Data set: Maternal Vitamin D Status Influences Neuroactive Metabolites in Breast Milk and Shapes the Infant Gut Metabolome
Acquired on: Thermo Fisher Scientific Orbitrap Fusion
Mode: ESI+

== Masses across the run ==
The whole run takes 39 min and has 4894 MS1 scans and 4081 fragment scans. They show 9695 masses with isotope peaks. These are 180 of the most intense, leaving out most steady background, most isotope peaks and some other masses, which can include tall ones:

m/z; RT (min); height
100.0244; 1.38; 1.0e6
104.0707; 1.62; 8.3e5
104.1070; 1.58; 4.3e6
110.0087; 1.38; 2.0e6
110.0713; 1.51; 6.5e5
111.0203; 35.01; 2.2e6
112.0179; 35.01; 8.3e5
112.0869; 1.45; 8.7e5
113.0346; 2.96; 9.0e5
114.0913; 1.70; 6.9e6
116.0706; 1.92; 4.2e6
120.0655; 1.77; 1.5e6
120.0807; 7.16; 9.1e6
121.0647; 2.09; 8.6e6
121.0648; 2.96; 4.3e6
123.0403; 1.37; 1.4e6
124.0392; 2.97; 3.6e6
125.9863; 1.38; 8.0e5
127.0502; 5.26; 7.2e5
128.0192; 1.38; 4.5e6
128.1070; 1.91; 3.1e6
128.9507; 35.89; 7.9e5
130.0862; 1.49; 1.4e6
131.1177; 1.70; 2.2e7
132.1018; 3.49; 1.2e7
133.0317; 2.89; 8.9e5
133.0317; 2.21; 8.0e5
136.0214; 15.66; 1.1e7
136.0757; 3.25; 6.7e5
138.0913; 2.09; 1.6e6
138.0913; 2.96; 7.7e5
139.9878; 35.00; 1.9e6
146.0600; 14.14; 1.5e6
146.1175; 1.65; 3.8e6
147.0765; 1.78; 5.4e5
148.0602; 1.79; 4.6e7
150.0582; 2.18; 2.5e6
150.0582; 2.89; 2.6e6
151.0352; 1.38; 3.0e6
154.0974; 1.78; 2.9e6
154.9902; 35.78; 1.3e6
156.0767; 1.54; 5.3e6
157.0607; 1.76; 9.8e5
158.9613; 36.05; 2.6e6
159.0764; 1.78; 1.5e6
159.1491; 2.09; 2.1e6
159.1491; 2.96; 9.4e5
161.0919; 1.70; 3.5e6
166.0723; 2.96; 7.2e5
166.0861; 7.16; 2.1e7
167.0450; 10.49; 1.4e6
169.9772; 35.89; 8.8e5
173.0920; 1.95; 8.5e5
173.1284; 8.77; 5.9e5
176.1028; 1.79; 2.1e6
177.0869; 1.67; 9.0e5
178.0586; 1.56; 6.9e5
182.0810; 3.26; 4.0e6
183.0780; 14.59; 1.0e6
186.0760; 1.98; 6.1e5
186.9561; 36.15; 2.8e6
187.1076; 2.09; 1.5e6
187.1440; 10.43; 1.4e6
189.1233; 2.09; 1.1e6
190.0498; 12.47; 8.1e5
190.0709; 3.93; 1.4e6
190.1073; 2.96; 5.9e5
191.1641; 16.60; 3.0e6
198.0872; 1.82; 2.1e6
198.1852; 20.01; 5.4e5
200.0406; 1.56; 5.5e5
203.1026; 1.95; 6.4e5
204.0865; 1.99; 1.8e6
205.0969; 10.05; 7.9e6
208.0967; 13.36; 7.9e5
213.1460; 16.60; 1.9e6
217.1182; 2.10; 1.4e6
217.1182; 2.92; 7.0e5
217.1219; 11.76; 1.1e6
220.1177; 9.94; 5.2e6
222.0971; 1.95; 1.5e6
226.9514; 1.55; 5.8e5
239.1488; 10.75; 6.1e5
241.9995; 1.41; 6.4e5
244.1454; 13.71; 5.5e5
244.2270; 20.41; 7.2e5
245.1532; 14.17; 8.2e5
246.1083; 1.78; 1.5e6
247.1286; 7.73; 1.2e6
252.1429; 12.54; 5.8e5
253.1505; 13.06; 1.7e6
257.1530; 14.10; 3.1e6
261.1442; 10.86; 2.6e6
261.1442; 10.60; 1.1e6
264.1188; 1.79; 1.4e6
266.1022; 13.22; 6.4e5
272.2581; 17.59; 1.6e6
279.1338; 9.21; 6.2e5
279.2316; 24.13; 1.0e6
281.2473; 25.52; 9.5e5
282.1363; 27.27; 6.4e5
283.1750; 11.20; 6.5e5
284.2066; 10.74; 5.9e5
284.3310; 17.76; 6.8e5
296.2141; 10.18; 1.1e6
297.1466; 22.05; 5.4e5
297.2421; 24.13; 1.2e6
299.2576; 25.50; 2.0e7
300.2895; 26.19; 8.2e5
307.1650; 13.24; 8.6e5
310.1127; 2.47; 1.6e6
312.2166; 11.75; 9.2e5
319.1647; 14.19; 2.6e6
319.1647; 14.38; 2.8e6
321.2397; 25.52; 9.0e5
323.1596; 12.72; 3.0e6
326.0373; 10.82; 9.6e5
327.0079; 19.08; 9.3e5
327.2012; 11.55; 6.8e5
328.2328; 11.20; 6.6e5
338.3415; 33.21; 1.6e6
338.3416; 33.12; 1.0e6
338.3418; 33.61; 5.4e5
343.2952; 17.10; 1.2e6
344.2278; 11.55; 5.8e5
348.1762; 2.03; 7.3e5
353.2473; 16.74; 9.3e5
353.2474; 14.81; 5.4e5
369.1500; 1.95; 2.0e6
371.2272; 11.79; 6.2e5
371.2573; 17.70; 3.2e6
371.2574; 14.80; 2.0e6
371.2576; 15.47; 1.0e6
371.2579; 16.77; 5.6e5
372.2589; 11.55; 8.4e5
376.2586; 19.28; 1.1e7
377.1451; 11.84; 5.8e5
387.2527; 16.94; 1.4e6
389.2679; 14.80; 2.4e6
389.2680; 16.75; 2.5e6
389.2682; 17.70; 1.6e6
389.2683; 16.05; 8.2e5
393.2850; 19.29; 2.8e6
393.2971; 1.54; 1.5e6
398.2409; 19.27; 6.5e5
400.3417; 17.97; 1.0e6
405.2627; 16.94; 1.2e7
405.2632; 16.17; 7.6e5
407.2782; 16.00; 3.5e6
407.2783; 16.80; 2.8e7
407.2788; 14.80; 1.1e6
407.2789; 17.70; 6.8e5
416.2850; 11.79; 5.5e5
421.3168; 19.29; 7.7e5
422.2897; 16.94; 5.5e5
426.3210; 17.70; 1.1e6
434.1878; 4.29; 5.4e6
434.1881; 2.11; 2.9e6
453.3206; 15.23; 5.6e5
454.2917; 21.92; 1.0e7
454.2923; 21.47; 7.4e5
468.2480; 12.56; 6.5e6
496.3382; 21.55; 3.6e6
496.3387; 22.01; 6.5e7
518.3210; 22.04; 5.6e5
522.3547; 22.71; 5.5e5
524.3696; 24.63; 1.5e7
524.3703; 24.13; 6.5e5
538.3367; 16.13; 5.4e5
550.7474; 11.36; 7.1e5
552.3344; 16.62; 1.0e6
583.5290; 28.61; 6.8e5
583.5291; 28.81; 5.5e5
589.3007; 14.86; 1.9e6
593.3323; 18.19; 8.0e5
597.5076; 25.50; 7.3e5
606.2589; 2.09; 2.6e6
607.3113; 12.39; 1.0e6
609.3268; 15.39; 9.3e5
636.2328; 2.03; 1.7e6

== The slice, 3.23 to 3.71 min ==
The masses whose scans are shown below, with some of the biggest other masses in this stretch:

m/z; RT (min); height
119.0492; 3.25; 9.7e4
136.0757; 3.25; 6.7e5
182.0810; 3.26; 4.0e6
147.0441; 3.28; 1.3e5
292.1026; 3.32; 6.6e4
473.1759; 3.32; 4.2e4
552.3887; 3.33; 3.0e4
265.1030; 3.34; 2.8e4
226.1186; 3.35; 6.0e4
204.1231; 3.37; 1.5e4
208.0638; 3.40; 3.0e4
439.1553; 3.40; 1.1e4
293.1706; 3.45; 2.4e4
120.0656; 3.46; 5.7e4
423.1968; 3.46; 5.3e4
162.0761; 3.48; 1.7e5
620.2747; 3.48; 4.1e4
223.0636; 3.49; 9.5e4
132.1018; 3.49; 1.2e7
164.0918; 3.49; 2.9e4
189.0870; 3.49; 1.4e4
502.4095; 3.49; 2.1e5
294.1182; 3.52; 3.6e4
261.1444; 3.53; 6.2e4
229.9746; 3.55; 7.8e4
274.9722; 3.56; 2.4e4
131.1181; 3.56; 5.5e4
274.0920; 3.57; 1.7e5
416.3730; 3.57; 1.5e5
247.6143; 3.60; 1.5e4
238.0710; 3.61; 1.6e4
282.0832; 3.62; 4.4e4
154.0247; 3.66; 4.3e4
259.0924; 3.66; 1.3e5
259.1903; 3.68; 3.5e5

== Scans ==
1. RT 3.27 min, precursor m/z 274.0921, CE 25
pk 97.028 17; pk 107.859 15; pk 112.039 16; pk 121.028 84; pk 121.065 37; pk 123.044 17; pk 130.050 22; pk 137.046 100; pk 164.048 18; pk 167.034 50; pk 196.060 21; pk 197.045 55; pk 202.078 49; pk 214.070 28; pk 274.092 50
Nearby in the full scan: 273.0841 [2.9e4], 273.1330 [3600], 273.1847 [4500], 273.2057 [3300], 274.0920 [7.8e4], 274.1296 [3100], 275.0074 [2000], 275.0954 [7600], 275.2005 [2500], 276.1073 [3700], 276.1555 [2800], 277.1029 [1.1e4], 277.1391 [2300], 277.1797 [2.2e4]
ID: Ion formula C11H16NO7+; adduct and structure open. Confidence 0.92.
Possible structures for C11H17NO8 [M+H-H2O]+ (probability):
5-N-Acetyl-2-deoxy-2,3-didehydro-neuraminic acid, CC(=O)NC1C(O)C=C(C(=O)O)OC1C(O)C(O)CO (31%)
none of these (69%)

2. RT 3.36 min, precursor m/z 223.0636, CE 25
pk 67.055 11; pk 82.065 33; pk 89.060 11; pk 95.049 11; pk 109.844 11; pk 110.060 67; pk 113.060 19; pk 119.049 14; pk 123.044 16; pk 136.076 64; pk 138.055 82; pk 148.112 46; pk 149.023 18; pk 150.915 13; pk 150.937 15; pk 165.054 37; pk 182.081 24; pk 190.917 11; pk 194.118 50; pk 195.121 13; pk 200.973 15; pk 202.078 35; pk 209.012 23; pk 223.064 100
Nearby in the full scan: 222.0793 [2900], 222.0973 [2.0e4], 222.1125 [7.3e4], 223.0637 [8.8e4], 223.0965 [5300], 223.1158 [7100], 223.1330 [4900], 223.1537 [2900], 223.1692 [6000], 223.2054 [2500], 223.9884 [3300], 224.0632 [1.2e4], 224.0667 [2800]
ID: Low-mass fragments fit 136.076 C8H10NO+, 113.060 C6H9O2+, 110.060 C6H8NO+, 82.065 C5H8N+, 67.055 C5H7+. Commonly read as 136.076 (tyrosine immonium), though other structures fit.

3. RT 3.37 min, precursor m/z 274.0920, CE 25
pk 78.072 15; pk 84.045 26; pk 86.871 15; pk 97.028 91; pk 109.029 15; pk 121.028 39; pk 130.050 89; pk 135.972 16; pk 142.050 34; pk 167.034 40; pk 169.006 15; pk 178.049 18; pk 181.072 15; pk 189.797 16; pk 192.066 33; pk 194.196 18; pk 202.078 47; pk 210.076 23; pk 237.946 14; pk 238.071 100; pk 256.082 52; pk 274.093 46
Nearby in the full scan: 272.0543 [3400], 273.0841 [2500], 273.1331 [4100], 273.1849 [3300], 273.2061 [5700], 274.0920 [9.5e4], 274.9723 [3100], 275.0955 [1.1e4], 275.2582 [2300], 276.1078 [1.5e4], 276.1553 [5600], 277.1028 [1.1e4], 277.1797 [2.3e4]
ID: Ion C11H16NO7+, likely [M+H-2H2O]+ of C11H19NO9; structure open. A better scan would help confirm this. Confidence 0.87.

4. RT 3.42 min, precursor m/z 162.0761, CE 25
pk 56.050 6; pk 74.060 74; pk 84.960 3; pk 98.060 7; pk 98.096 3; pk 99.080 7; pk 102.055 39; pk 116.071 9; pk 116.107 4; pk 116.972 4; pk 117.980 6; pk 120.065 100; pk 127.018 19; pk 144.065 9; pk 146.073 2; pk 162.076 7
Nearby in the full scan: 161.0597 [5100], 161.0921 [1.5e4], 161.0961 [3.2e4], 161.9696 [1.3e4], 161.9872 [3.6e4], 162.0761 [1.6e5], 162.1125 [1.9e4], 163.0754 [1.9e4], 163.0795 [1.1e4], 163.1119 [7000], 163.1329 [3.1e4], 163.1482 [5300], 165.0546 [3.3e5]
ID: Ion C6H12NO4+, likely [M+H]+ of C6H11NO4; structure open. Confidence 0.98.
Possible structures for C6H11NO4 [M+H]+ (probability):
N-acetyl-threonine, CC(=O)NC(C(=O)O)C(C)O (35%)
none of these (65%)

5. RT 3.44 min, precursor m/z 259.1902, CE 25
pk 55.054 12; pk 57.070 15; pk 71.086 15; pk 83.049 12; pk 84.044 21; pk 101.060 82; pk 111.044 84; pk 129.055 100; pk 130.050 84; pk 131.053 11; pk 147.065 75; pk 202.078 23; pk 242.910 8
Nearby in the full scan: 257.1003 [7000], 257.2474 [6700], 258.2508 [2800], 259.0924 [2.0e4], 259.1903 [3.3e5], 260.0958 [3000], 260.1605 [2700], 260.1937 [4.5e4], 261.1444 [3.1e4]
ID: [M+H]+ of C14H26O4; probably Mono(2-ethylhexyl) adipate, CCCCC(CC)COC(=O)CCCCC(=O)O or a near isomer. Confidence 0.80. Likely class: Fatty Acyls.
Possible structures for C14H26O4 [M+H]+ (probability):
Mono(2-ethylhexyl) adipate, CCCCC(CC)COC(=O)CCCCC(=O)O (20%)
Diisobutyl adipate, CC(C)COC(=O)CCCCC(=O)OCC(C)C (4%)
none of these (76%)

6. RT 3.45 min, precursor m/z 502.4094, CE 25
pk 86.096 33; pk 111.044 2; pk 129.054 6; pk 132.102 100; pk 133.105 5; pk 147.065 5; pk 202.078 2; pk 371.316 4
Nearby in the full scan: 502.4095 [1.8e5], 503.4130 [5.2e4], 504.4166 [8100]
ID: Level 4: C28H56NO6+.

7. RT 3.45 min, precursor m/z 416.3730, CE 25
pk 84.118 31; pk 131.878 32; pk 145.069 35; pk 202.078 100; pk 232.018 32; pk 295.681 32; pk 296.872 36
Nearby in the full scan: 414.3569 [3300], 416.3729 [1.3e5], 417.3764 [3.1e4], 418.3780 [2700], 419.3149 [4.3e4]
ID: Tentative composition C24H50NO4+. Some main peaks are unassigned, so the spectrum may be mixed.

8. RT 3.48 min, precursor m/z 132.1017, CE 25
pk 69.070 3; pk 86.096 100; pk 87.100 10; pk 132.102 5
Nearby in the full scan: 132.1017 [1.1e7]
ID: [M+H]+ of C6H13NO2; a weak lead is Leucine, CC(C)CC(N)C(=O)O or something close to it. Confidence 0.56. Likely class: Carboxylic acids and derivatives.

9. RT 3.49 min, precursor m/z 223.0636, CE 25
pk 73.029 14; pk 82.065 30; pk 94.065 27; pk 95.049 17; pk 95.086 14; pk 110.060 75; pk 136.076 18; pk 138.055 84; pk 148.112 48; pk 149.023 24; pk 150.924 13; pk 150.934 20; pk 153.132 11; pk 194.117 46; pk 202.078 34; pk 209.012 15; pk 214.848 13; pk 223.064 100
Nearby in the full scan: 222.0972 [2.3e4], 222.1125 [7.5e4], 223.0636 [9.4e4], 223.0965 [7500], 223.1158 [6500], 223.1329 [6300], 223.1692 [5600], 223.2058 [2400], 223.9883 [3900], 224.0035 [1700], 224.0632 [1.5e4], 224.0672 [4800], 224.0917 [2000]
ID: Low-mass fragments fit 136.076 C8H10NO+, 110.060 C6H8NO+, 95.049 C6H7O+, 94.065 C6H8N+, 82.065 C5H8N+. Commonly read as 136.076 (tyrosine immonium), though other structures fit.

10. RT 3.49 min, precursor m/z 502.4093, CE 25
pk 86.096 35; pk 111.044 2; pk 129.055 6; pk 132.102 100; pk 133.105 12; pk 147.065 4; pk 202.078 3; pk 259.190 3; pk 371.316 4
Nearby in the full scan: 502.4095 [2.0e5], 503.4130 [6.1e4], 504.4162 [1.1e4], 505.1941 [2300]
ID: Formula candidates: C28H56NO6+, score 0.87. Low-mass fragments fit 132.102 C6H14NO2+, 129.055 C6H9O3+, 86.096 C5H12N+. Commonly read as 86.096 (leucine or isoleucine immonium), though other structures fit.

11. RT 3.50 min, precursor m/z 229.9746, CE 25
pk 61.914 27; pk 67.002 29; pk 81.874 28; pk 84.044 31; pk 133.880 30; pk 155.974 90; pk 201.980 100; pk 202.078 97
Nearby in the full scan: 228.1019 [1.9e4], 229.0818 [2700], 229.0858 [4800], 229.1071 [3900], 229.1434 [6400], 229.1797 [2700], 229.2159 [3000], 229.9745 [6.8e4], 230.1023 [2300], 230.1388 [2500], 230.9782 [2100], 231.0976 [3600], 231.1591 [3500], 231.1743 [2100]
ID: Reads as inorganic or metal-containing ion. Confidence 0.65.

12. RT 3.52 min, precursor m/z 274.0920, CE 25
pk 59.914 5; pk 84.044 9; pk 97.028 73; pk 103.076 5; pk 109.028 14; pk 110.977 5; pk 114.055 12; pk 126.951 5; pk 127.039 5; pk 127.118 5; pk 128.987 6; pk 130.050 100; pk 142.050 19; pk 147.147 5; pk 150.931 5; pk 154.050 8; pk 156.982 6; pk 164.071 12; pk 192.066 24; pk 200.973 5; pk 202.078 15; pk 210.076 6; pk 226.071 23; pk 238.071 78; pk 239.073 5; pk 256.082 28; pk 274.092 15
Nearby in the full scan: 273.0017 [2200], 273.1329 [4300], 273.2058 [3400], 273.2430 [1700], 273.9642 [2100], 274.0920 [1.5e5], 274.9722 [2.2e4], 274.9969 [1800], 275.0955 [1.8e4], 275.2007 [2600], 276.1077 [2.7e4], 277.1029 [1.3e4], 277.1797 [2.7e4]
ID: Ion formula C11H16NO7+; adduct and structure open. Confidence 0.99. Likely class: Carboxylic acids and derivatives.
Possible structures for C11H17NO8 [M+H-H2O]+ (probability):
N-Fructosyl pyroglutamate, O=C(O)C1CCC(=O)N1CC1(O)OC(CO)C(O)C1O (12%)
O=C(O)C1CCC(=O)N1CC1(O)OCC(O)C(O)C1O (7%)
O=C(CN1C(=O)CCC1C(=O)O)C(O)C(O)C(O)CO (4%)
none of these (77%)

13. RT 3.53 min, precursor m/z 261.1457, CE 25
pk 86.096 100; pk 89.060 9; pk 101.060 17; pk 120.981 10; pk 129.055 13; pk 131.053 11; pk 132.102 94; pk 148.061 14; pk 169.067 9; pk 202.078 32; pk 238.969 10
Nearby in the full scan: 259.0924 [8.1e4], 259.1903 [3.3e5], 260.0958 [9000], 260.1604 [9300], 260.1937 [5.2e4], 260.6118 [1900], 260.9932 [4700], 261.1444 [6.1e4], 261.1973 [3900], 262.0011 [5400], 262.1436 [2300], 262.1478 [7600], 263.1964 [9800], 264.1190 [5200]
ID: Low-mass fragments fit 148.061 C5H10NO4+, 132.102 C6H14NO2+, 129.055 C6H9O3+, 101.060 C5H9O2+, 86.096 C5H12N+. Commonly read as 86.096 (leucine or isoleucine immonium), though other structures fit.

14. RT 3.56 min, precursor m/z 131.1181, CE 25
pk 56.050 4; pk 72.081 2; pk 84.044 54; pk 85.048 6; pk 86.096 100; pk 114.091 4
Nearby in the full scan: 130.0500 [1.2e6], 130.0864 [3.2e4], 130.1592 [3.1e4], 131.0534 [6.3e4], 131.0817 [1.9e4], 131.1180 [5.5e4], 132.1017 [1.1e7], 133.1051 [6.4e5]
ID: Mass differences fit CH3NO to 86.096. Low-mass fragments fit 86.096 C5H12N+. Commonly read as 86.096 (leucine or isoleucine immonium), though other structures fit. The spectrum may be mixed.

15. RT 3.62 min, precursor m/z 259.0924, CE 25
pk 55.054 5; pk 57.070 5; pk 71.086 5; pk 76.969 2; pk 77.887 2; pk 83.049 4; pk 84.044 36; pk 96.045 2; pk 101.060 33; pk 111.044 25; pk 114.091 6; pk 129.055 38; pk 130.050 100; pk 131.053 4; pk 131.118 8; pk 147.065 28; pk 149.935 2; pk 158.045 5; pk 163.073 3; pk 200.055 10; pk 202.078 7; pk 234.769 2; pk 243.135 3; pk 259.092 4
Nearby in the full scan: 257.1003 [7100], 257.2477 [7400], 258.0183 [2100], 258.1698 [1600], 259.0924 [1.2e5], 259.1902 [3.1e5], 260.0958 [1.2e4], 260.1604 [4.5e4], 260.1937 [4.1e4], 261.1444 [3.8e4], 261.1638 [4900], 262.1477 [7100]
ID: Ion formula C10H15N2O6+; adduct and structure open. Confidence 1.00.

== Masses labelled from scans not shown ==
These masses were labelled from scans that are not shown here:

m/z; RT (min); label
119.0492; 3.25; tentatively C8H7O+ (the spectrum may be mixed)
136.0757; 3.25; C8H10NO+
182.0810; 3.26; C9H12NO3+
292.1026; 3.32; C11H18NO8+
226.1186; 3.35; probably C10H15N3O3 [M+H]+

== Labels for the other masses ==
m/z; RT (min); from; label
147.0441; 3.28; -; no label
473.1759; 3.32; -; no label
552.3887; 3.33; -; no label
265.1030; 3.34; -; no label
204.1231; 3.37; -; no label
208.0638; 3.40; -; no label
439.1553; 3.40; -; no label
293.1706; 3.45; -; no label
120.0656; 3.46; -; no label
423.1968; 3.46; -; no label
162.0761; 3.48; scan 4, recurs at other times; probably C6H11NO4 [M+H]+ (perhaps background, or a peak's tail)
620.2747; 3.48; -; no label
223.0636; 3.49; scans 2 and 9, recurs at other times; no label (perhaps background, or a peak's tail)
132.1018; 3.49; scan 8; tentatively Leucine or an isomer, C6H13NO2 [M+H]+
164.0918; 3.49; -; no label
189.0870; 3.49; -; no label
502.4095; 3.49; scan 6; C28H56NO6+
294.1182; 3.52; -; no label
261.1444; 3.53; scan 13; no label
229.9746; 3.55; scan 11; probably an inorganic or metal-containing ion
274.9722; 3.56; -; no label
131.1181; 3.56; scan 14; no label
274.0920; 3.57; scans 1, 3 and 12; probably C11H19NO9 [M+H-2H2O]+
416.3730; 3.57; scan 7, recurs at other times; tentatively C24H50NO4+ (the spectrum may be mixed) (perhaps background, or a peak's tail)
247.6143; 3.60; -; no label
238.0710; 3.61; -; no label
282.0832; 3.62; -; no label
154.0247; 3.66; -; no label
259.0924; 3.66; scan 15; C10H15N2O6+
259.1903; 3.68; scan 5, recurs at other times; likely Mono(2-ethylhexyl) adipate or an isomer, C14H26O4 [M+H]+, usually a lab contaminant (perhaps background, or a peak's tail)